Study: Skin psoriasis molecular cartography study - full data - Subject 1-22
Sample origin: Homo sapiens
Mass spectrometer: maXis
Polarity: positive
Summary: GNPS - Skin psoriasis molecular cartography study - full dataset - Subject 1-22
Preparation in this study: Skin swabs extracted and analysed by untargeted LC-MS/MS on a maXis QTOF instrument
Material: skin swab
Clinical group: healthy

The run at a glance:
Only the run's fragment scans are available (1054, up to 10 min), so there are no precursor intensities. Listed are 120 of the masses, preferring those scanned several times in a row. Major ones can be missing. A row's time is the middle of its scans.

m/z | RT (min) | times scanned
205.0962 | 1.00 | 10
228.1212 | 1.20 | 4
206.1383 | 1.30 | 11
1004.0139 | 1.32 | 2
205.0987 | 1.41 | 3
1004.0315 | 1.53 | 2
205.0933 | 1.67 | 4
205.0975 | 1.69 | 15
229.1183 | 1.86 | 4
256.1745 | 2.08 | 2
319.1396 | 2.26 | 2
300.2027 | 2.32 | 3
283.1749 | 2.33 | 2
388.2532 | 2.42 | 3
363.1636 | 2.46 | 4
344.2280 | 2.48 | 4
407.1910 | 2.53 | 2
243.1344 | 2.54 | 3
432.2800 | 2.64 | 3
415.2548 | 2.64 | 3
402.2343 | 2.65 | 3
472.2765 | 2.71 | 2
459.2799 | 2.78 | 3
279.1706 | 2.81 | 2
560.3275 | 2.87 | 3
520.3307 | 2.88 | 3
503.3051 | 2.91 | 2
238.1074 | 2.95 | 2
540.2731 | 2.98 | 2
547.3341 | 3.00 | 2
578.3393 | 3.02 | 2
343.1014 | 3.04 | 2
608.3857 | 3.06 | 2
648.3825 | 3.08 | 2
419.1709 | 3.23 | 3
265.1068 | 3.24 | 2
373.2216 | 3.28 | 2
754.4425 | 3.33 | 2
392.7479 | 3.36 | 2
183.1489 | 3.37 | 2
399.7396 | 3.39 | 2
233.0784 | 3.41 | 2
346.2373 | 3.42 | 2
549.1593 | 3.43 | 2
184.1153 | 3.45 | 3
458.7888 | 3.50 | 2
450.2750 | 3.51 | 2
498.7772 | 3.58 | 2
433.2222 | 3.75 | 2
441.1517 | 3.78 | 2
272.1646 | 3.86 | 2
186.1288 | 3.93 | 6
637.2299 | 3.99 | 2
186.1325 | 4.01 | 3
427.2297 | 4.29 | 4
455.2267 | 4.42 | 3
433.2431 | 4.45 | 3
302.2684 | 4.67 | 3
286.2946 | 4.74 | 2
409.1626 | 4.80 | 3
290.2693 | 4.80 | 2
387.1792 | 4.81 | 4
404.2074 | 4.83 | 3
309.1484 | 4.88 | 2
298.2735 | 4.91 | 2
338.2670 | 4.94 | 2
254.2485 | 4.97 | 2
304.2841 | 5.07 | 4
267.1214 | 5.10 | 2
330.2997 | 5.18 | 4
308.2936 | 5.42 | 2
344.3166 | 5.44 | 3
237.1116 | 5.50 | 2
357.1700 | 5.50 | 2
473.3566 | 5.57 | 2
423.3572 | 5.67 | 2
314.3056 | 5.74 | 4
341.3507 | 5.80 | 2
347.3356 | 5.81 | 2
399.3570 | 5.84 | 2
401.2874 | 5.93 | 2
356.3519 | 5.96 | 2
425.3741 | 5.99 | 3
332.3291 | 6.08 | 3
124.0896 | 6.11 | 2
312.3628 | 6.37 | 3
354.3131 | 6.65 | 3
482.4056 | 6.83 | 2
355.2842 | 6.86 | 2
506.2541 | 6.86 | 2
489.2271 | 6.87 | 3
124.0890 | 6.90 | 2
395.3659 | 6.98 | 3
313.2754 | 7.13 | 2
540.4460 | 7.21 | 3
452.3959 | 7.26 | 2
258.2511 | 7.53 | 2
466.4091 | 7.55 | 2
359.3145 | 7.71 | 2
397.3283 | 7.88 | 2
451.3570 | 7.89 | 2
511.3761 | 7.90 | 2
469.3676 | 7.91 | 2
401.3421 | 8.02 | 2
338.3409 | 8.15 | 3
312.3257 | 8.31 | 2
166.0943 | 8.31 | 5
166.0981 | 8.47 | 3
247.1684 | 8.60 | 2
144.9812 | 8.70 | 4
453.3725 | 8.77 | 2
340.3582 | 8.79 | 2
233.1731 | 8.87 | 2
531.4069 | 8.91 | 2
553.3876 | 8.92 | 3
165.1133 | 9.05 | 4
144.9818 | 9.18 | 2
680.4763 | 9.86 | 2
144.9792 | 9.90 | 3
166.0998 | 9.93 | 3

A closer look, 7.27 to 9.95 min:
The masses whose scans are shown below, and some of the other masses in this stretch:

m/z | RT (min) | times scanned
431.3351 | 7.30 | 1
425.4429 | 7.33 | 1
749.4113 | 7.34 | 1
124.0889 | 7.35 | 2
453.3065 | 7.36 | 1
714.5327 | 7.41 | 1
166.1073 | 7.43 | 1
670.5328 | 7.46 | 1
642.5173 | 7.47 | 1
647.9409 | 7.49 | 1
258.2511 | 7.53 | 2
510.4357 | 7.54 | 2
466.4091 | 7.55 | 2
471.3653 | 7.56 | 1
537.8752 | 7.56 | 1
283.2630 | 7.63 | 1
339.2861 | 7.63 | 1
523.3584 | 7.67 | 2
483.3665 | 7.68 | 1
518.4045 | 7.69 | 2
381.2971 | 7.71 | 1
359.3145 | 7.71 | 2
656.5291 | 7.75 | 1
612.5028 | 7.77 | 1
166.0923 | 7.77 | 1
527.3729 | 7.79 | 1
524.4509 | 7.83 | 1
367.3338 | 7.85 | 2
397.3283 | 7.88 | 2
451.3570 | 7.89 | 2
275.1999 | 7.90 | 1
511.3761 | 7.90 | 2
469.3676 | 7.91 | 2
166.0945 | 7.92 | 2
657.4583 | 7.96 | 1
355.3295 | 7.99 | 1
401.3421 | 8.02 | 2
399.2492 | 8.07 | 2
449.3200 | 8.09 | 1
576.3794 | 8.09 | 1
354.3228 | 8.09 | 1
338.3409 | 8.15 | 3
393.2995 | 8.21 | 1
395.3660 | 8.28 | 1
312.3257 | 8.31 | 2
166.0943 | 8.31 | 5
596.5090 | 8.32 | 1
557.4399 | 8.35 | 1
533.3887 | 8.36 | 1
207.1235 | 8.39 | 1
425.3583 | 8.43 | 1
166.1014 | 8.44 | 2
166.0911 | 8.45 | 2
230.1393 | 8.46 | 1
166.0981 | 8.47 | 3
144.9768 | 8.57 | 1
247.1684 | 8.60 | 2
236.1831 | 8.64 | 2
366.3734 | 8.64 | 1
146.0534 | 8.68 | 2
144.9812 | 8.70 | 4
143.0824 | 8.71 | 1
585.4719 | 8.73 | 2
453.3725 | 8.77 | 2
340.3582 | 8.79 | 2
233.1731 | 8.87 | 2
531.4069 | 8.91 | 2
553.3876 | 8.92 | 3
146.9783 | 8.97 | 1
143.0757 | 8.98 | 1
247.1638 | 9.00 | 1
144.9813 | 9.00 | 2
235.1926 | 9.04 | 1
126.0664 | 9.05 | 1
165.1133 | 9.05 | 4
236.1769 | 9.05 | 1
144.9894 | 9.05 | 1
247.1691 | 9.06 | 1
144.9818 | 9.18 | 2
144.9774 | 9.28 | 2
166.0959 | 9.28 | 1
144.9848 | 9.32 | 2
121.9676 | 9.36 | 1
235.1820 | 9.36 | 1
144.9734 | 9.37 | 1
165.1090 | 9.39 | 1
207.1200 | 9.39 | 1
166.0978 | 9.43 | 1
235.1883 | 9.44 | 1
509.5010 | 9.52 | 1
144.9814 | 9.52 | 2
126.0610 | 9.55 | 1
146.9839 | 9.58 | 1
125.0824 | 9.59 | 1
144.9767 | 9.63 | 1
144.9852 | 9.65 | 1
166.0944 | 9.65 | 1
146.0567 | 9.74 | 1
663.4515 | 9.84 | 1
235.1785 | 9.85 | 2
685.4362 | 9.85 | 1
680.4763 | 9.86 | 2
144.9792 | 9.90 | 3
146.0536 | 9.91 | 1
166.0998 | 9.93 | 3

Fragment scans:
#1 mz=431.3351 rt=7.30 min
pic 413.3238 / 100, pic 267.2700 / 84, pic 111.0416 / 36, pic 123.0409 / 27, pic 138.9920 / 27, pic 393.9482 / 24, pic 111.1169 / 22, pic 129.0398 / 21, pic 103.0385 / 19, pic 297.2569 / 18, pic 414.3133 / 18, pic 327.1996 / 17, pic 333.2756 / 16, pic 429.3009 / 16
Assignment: Neutral losses: H2O to 413.3238. By mass alone: 111.1169 C8H15+, 103.0385 C4H7O3+.

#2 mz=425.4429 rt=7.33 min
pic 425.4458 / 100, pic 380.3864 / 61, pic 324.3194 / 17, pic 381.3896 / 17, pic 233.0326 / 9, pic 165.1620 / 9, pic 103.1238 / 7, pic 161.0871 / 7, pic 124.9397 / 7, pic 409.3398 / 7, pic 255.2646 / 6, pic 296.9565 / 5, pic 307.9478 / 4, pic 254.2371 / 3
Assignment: Neutral losses: C2H7N to 380.3864. By mass alone: 103.1238 C5H15N2+.

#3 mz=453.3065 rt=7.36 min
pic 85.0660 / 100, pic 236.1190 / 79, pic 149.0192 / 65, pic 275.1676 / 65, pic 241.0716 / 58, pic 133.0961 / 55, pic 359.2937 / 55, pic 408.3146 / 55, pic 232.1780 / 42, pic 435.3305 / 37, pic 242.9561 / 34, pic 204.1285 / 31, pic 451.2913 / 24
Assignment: By mass alone: 133.0961 C5H13N2O2+, 85.0660 C5H9O+.

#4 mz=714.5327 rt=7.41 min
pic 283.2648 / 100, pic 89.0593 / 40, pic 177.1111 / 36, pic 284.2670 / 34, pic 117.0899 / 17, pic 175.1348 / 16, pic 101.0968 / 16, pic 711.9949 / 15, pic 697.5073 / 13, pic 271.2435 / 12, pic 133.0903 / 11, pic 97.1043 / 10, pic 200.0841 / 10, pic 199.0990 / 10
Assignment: Neutral losses: NH3 to 697.5073. Tentatively CCCCCCCCCCCCCCCC(=O)OCCOCCOCCOCCOCCOCCOCCOCCOCCOCCO or a related isomer (C36H72O12, [M+NH4]+). A better scan would help confirm this.

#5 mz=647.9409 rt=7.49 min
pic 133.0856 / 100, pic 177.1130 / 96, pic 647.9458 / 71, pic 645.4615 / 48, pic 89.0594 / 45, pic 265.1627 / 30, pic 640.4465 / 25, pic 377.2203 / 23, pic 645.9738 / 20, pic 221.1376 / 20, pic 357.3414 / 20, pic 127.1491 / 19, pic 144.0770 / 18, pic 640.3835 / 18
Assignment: By mass alone: 127.1491 C9H19+, 89.0594 C4H9O2+. Possible markers: 89.0594 (polyethylene glycol unit).

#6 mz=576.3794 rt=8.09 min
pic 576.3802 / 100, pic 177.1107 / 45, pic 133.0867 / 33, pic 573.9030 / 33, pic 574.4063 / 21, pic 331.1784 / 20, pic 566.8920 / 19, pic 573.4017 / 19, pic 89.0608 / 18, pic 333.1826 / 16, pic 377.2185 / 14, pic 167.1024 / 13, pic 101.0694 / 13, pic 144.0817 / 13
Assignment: By mass alone: 144.0817 C10H10N+, 89.0608 C4H9O2+. Possible markers: 89.0608 (polyethylene glycol unit).

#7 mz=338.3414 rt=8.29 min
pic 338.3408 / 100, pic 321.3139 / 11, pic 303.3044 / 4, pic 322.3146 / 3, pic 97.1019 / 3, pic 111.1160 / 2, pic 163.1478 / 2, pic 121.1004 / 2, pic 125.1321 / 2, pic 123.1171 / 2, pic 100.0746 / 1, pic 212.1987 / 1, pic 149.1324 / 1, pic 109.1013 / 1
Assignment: Composition C22H44NO+; not identified further. Class: Fatty Acyls.

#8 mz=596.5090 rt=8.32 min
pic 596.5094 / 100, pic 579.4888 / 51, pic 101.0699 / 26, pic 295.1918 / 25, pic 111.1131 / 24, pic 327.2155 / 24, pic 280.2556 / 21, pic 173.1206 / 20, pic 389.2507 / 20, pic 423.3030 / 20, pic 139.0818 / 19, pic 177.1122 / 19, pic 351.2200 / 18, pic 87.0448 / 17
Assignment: Assigned product ions: 327.2155 C18H31O5+, 295.1918 C17H27O4+, 87.0448 C4H7O2+. Best ion formula, uncertain: C32H70NO8+.

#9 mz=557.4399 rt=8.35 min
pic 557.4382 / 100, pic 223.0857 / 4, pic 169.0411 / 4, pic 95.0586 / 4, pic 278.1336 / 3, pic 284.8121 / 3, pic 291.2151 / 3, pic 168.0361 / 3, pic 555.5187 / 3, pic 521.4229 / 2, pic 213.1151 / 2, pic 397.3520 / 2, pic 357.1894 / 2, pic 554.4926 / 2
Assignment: Best ion formula, uncertain: C30H62NaO7+. This ion alone may not settle the call.

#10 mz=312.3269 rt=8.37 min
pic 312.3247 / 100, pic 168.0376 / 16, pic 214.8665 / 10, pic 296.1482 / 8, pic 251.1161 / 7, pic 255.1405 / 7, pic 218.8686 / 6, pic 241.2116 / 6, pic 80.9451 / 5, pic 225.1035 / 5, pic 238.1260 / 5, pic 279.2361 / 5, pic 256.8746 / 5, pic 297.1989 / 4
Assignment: Best ion formula, uncertain: C20H42NO+. A better scan would help confirm this.

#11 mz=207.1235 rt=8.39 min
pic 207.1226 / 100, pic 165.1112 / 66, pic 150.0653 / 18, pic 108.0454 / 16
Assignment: Composition C10H15N4O+; not identified further. A better scan would help confirm this.

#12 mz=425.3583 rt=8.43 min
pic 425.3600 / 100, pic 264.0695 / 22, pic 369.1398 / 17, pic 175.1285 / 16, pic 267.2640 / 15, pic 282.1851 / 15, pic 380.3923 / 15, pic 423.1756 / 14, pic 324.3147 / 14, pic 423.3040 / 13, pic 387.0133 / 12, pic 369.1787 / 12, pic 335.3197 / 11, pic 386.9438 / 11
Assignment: Best ion formula, uncertain: C24H50NaO4+. This ion alone may not settle the call.

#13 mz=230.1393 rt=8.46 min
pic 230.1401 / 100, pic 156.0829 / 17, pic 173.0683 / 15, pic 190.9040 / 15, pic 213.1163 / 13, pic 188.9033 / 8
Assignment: Best ion formula, uncertain: C12H16N5+. This ion alone may not settle the call.

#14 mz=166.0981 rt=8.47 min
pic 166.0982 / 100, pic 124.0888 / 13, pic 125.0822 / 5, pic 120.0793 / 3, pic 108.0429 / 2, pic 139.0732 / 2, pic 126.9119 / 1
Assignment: C8H12N3O+; most likely C8H11N3O as [M+H]+. No structure assigned.

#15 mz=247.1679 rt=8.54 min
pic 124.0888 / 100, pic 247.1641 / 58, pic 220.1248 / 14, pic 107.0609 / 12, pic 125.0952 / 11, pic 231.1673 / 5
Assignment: The ion at 124.0888 would be the monomer if this is a proton-bound dimer. Ranked ion formulas (unconfirmed): C16H23O2+ 0.34.

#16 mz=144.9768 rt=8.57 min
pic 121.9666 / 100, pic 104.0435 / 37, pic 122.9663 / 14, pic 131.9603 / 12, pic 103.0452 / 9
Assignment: Likely inorganic or metal-containing ion. A better scan would help confirm this.

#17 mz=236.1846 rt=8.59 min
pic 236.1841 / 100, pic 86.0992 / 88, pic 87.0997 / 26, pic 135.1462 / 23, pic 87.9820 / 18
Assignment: Best ion formula, uncertain: C14H23N2O+. What was isolated is the M+1 isotope of that ion.

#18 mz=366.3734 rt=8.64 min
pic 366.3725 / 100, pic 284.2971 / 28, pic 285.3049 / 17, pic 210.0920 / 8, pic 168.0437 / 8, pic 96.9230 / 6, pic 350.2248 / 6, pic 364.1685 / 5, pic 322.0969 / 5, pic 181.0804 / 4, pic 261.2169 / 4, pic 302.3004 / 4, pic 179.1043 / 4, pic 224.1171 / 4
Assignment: Best ion formula, uncertain: C24H48NO+.

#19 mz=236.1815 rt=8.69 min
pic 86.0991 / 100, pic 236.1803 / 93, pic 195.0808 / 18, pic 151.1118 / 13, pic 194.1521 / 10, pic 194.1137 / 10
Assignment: Best ion formula, uncertain: C14H23N2O+. What was isolated is the M+1 isotope of that ion.

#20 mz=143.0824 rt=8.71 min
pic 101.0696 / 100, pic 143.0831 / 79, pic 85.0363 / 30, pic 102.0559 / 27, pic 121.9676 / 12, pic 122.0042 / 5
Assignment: By mass alone: 102.0559 C4H8NO2+.

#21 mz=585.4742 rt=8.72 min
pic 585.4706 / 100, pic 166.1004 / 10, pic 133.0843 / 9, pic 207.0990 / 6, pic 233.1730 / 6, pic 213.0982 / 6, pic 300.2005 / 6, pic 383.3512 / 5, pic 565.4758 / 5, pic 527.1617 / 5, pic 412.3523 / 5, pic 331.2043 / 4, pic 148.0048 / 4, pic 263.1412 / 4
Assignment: Best ion formula, uncertain: C32H66NaO7+. This ion alone may not settle the call.

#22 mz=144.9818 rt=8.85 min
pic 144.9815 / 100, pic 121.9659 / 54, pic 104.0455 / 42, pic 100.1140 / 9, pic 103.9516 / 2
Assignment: Best ion formula, uncertain: C2H7ClO3P+.

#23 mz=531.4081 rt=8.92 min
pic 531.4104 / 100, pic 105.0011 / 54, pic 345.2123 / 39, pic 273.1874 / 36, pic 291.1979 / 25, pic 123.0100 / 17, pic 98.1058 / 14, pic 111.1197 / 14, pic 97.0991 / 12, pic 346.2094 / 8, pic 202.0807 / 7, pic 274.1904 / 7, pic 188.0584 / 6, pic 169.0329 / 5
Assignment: Likely CCCCCCCCCCCCOC(=O)CCSCCC(=O)OCCCCCCC(O)CCCCC or a close isomer (C30H58O5S, [M+H]+). Class: Carboxylic acids and derivatives.
Chance of each structure for C30H58O5S [M+H]+: CCCCCCCCCCCCOC(=O)CCSCCC(=O)OCCCCCCC(O)CCCCC: 31% | Didodecyl 3,3'-sulphinylbispropionate, CCCCCCCCCCCCOC(=O)CC[S+]([O-])CCC(=O)OCCCCCCCCCCCC: 23% | something else: 46%

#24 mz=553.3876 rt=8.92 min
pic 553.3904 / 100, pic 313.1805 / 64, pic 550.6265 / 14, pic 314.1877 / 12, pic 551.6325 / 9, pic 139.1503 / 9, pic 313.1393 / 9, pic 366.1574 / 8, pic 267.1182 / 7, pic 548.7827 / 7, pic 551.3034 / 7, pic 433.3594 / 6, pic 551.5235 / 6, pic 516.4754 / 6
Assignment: Comes out with scan 23, and together they fit one molecule, C30H58O5S, as [M+H]+ there and [M+Na]+ here. Tentatively CCCCCCCCCCCCOC(=O)CCSCCC(=O)OCCCCCCC(O)CCCCC or a related isomer (C30H58O5S, [M+Na]+). This ion alone may not settle the call.

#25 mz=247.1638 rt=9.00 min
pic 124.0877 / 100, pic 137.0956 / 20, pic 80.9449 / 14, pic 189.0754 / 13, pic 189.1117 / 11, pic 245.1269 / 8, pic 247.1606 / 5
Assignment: Composition C12H19N6+; not identified further.

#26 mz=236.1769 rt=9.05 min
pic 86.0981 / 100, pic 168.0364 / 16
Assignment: Best ion formula, uncertain: C11H27NO2P+. A better scan would help confirm this.

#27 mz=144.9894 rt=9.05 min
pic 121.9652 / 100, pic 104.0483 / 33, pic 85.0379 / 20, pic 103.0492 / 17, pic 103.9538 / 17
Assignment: Likely inorganic or metal-containing ion. A better scan would help confirm this.

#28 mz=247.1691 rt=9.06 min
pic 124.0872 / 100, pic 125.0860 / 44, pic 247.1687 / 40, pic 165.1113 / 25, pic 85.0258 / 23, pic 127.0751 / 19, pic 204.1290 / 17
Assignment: Best ion formula, uncertain: C16H23O2+.

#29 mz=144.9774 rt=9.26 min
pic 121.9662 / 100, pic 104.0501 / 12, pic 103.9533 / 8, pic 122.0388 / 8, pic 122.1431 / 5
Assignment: Likely inorganic or metal-containing ion.

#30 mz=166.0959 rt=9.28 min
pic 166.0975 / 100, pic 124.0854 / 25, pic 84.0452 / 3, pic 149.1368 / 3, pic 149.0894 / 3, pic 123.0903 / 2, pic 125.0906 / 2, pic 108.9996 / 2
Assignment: Neutral losses: C2H2O to 124.0854. Best ion formula, uncertain: C8H12N3O+. A better scan would help confirm this.

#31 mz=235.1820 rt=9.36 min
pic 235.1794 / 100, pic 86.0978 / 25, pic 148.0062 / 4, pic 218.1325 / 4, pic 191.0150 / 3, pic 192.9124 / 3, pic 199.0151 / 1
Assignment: Composition C14H23N2O+; not identified further. A better scan would help confirm this.

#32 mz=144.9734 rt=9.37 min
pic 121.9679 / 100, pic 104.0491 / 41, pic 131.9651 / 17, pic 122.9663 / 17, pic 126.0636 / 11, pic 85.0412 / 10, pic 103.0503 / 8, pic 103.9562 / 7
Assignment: Likely inorganic or metal-containing ion.

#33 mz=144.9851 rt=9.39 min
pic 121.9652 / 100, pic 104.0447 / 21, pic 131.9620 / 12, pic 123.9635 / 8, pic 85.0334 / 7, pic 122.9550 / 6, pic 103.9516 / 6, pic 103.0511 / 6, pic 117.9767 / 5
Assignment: Likely inorganic or metal-containing ion. A better scan would help confirm this.

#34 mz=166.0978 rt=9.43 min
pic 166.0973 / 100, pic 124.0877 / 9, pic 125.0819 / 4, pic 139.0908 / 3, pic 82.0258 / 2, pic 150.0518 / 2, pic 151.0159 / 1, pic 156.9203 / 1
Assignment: Neutral losses: C2H2O to 124.0877. Best ion formula, uncertain: C8H12N3O+. A better scan would help confirm this.

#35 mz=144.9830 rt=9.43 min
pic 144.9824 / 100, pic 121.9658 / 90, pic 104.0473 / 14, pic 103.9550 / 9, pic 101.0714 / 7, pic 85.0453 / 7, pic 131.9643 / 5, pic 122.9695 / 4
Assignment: Best ion formula, uncertain: C5H2N2NaS+. A better scan would help confirm this. Some main peaks are unassigned, so the spectrum may be mixed.

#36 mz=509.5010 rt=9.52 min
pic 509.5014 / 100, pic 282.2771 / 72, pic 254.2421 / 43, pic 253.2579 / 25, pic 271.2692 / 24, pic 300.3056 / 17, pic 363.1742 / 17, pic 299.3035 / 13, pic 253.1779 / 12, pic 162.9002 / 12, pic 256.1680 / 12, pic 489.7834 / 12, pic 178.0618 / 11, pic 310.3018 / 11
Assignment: Best ion formula, uncertain: C32H65N2O2+. A better scan would help confirm this.

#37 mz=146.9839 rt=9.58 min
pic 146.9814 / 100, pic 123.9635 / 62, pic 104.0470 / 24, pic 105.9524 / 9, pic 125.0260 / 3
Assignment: Likely inorganic or metal-containing ion. A better scan would help confirm this.

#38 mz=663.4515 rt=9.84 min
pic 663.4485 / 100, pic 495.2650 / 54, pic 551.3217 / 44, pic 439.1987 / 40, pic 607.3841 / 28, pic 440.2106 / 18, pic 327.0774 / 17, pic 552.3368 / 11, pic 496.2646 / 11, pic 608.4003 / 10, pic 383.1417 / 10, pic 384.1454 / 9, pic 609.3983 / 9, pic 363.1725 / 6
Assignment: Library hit: Tris(2,4-di-tert-butylphenyl)phosphate; C42H63O4P; [M+H]+; CC(C)(C)c1ccc(OP(=O)(Oc2ccc(C(C)(C)C)cc2C(C)(C)C)Oc2ccc(C(C)(C)C)cc2C(C)(C)C)c(C(C)(C)C)c1.

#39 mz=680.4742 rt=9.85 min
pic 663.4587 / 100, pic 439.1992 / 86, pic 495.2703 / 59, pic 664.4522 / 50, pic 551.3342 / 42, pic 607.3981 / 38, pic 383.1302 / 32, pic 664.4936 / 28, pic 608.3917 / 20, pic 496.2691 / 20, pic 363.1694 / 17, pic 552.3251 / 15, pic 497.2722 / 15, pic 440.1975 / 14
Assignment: Appears at about the same time as scan 38, and together they fit one molecule, C42H63O4P, as [M+H]+ there and [M+NH4]+ here. So this ion is probably C42H67NO4P+.

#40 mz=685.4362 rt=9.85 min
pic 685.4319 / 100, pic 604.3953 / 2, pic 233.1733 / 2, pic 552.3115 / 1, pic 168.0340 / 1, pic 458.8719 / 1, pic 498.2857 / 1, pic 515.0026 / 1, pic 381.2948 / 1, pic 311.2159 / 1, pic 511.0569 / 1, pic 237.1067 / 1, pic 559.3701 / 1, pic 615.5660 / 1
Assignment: Elutes with scan 38, and the two masses fit one molecule, C42H63O4P, as [M+H]+ there and [M+Na]+ here. The ion is then C42H63NaO4P+.

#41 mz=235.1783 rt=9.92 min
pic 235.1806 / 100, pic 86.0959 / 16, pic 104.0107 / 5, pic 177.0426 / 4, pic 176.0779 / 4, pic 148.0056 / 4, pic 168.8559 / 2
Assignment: Best ion formula, uncertain: C14H23N2O+. A better scan would help confirm this.

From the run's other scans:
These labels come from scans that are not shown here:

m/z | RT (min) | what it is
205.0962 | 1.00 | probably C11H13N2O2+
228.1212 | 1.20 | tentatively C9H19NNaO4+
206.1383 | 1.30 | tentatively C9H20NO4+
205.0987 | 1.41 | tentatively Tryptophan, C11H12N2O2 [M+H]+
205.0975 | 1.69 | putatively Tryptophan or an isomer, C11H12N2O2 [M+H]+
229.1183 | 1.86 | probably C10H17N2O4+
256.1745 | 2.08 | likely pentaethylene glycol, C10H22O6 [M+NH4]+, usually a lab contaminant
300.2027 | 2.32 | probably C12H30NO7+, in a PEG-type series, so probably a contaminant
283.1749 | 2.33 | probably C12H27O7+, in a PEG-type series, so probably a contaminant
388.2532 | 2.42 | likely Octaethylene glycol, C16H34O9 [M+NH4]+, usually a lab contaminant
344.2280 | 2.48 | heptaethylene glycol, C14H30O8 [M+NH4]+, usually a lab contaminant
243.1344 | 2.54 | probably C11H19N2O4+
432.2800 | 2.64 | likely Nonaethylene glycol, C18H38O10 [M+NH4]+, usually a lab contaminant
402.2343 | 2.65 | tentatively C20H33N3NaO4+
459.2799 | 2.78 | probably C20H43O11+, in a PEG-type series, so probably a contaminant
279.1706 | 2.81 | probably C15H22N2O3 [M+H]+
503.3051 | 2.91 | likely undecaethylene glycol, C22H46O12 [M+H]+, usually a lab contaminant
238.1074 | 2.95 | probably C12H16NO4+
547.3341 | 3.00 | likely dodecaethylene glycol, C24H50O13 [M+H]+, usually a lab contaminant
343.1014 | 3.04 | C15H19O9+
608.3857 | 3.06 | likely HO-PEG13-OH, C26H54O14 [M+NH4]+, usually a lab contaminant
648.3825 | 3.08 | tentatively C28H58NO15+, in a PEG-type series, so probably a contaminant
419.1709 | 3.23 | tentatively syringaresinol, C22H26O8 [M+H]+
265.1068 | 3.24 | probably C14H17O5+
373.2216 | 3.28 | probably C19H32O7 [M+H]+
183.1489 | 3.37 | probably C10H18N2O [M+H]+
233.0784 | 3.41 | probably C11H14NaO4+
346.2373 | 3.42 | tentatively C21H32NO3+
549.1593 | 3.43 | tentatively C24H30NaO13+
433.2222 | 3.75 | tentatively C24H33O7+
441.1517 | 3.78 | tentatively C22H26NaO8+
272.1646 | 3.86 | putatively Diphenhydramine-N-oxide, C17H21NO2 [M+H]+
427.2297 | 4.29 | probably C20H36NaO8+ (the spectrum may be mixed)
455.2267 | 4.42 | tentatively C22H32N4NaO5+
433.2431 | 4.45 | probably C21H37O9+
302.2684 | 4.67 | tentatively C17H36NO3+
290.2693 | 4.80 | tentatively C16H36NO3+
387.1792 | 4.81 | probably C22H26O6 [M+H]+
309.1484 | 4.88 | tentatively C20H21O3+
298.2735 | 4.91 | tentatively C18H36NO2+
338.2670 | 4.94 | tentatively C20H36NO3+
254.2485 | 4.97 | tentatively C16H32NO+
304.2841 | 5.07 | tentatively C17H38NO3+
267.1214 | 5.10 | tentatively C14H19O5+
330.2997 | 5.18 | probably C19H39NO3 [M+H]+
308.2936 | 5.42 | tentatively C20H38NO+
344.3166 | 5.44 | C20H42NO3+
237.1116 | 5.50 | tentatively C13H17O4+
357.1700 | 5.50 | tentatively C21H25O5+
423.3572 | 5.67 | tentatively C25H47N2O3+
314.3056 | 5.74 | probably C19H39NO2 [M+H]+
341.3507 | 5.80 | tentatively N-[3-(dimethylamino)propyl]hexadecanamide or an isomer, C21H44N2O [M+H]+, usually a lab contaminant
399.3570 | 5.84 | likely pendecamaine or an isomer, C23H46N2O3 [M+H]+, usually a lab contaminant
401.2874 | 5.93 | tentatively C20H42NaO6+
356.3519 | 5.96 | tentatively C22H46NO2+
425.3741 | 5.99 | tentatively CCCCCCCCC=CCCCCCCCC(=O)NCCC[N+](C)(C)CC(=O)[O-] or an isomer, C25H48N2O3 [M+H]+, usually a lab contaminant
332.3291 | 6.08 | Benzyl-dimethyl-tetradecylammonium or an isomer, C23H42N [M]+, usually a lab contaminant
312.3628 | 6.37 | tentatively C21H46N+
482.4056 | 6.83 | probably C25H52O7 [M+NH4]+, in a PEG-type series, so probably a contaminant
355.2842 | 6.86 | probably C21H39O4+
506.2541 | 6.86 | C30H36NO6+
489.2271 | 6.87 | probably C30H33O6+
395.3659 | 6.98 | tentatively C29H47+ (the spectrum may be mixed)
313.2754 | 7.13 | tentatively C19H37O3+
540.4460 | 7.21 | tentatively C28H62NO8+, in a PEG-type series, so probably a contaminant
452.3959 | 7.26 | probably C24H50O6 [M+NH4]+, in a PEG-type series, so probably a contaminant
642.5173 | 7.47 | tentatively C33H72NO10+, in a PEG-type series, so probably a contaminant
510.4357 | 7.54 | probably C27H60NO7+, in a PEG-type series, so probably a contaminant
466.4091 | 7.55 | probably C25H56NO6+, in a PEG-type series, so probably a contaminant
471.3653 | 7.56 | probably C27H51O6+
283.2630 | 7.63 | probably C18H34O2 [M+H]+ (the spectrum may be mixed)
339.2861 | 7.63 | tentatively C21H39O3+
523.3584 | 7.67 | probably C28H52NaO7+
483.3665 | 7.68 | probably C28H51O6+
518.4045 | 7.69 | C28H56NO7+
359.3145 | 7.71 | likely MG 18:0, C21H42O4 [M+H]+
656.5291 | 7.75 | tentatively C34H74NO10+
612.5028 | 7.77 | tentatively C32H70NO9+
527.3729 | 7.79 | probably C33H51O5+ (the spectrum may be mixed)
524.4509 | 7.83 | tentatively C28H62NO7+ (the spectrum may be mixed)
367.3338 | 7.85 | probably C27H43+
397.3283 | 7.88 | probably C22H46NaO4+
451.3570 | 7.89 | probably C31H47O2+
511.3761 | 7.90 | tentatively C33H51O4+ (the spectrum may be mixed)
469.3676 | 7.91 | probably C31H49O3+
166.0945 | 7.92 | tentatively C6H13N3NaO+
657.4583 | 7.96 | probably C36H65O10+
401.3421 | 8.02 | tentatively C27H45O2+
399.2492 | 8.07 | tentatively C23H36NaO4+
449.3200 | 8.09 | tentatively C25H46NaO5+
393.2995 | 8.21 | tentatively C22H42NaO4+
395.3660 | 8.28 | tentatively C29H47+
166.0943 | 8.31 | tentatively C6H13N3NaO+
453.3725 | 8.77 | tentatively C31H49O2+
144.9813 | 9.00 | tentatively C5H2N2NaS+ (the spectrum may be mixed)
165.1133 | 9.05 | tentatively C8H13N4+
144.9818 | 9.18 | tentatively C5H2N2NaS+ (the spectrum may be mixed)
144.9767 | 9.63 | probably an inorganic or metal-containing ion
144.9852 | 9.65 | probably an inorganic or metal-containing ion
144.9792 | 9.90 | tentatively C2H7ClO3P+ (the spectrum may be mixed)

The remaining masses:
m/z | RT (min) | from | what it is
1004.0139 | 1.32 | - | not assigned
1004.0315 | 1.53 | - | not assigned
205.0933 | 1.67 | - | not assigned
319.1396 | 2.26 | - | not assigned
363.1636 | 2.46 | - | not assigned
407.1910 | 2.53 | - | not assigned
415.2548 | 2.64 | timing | probably [M+H]+ of the molecule that gives 432.2800 (likely Nonaethylene glycol), usually a lab contaminant
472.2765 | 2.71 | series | probably an ethoxylated polymer, in a series with steps of C2H4O
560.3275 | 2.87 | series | probably an ethoxylated polymer, in a series with steps of C2H4O
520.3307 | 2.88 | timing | probably [M+NH4]+ of the molecule that gives 503.3051 (likely undecaethylene glycol), usually a lab contaminant
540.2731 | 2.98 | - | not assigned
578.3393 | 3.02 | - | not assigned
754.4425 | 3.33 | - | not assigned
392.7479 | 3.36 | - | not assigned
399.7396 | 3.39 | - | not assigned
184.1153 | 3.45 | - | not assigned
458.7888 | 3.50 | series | probably an ethoxylated polymer, in a series with steps of C2H4O
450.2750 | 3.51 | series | probably an ethoxylated polymer, in a series with steps of C2H4O
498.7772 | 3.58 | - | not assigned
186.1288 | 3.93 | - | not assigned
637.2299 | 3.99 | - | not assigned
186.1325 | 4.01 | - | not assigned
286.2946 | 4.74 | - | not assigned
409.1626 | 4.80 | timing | probably [M+Na]+ of the molecule that gives 387.1792 (C22H26O6)
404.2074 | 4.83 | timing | probably [M+NH4]+ of the molecule that gives 387.1792 (C22H26O6)
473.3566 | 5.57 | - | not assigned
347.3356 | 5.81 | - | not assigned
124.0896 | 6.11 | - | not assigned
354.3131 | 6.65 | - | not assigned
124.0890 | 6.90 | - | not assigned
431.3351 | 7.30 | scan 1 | not assigned
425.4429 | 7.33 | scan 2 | not assigned
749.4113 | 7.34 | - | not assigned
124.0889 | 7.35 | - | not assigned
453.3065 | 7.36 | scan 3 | not assigned
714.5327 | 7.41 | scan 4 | tentatively CCCCCCCCCCCCCCCC(=O)OCCOCCOCCOCCOCCOCCOCCOCCOCCOCCO or an isomer, C36H72O12 [M+NH4]+, usually a lab contaminant
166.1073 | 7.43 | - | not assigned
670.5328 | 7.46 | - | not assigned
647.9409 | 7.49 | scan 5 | not assigned
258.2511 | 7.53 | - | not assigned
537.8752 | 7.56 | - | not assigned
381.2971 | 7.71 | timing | probably [M+Na]+ of the molecule that gives 359.3145 (likely MG 18:0)
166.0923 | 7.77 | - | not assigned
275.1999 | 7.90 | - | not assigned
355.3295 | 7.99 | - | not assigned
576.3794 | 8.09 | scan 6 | not assigned
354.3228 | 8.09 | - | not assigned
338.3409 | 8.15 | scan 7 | C22H44NO+
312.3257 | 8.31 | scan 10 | tentatively C20H42NO+
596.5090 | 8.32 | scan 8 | tentatively C32H70NO8+
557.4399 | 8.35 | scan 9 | tentatively C30H62NaO7+
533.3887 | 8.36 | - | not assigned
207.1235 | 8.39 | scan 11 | probably C10H15N4O+
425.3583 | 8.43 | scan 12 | tentatively C24H50NaO4+
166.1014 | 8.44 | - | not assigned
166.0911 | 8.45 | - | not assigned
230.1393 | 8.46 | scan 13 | tentatively C12H16N5+
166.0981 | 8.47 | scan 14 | probably C8H11N3O [M+H]+
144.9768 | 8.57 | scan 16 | probably an inorganic or metal-containing ion
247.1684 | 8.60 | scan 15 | not assigned
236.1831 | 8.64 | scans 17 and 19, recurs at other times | perhaps an isotope peak of C14H23N2O+ (perhaps background, or a peak's tail)
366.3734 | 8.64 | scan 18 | tentatively C24H48NO+
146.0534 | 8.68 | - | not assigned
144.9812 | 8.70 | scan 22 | tentatively C2H7ClO3P+
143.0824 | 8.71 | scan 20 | not assigned
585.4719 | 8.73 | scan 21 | tentatively C32H66NaO7+
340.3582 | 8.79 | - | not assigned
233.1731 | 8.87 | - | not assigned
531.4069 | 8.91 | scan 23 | likely CCCCCCCCCCCCOC(=O)CCSCCC(=O)OCCCCCCC(O)CCCCC or an isomer, C30H58O5S [M+H]+, usually a lab contaminant
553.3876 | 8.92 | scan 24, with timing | probably [M+Na]+ of the molecule that gives 531.4069 (likely CCCCCCCCCCCCOC(=O)CCSCCC(=O)OCCCCCCC(O)CCCCC or an isomer), usually a lab contaminant
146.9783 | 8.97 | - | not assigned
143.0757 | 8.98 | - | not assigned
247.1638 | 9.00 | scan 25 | C12H19N6+
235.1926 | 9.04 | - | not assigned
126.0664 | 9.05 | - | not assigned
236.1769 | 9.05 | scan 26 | tentatively C11H27NO2P+
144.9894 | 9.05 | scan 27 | probably an inorganic or metal-containing ion
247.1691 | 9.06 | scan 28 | tentatively C16H23O2+
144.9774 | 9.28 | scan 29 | probably an inorganic or metal-containing ion
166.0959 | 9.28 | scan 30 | tentatively C8H12N3O+
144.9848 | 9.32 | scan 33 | probably an inorganic or metal-containing ion
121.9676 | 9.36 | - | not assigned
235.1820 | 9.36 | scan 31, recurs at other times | probably C14H23N2O+ (perhaps background, or a peak's tail)
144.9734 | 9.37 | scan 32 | probably an inorganic or metal-containing ion
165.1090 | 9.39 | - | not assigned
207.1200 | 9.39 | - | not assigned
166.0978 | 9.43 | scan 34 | tentatively C8H12N3O+
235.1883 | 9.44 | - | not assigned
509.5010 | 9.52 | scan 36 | tentatively C32H65N2O2+
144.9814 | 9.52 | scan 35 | tentatively C5H2N2NaS+ (the spectrum may be mixed)
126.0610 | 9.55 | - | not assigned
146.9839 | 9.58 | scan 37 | probably an inorganic or metal-containing ion
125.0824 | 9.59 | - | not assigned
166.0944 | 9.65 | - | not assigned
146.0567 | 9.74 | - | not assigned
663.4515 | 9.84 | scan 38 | putatively Tris(2,4-di-tert-butylphenyl)phosphate, C42H63O4P [M+H]+, usually a lab contaminant
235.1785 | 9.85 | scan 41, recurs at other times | tentatively C14H23N2O+ (perhaps background, or a peak's tail)
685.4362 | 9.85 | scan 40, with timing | probably [M+Na]+ of the molecule that gives 663.4515 (putatively Tris(2,4-di-tert-butylphenyl)phosphate), usually a lab contaminant
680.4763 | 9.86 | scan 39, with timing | probably [M+NH4]+ of the molecule that gives 663.4515 (putatively Tris(2,4-di-tert-butylphenyl)phosphate), usually a lab contaminant
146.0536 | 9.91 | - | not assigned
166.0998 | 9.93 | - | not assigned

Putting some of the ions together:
- At 2.64 min, 2 masses probably come from one molecule, likely Nonaethylene glycol (C18H38O10), usually a lab contaminant: 432.2800 [M+NH4]+ and 415.2548 [M+H]+.
- At 2.91 min, 2 masses probably come from one molecule, likely undecaethylene glycol (C22H46O12), usually a lab contaminant: 503.3051 [M+H]+ and 520.3307 [M+NH4]+.
- At 4.81 min, 3 masses probably come from one molecule, C22H26O6: 387.1792 [M+H]+, 409.1626 [M+Na]+ and 404.2074 [M+NH4]+.
- At 7.71 min, 2 masses probably come from one molecule, likely MG 18:0 (C21H42O4): 359.3145 [M+H]+ and 381.2971 [M+Na]+.
- At 8.91 min, 2 masses probably come from one molecule, likely CCCCCCCCCCCCOC(=O)CCSCCC(=O)OCCCCCCC(O)CCCCC or an isomer (C30H58O5S), usually a lab contaminant: 531.4069 [M+H]+ and 553.3876 [M+Na]+.
- At 9.84 min, 3 masses probably come from one molecule, putatively Tris(2,4-di-tert-butylphenyl)phosphate (C42H63O4P), usually a lab contaminant: 663.4515 [M+H]+, 685.4362 [M+Na]+ and 680.4763 [M+NH4]+.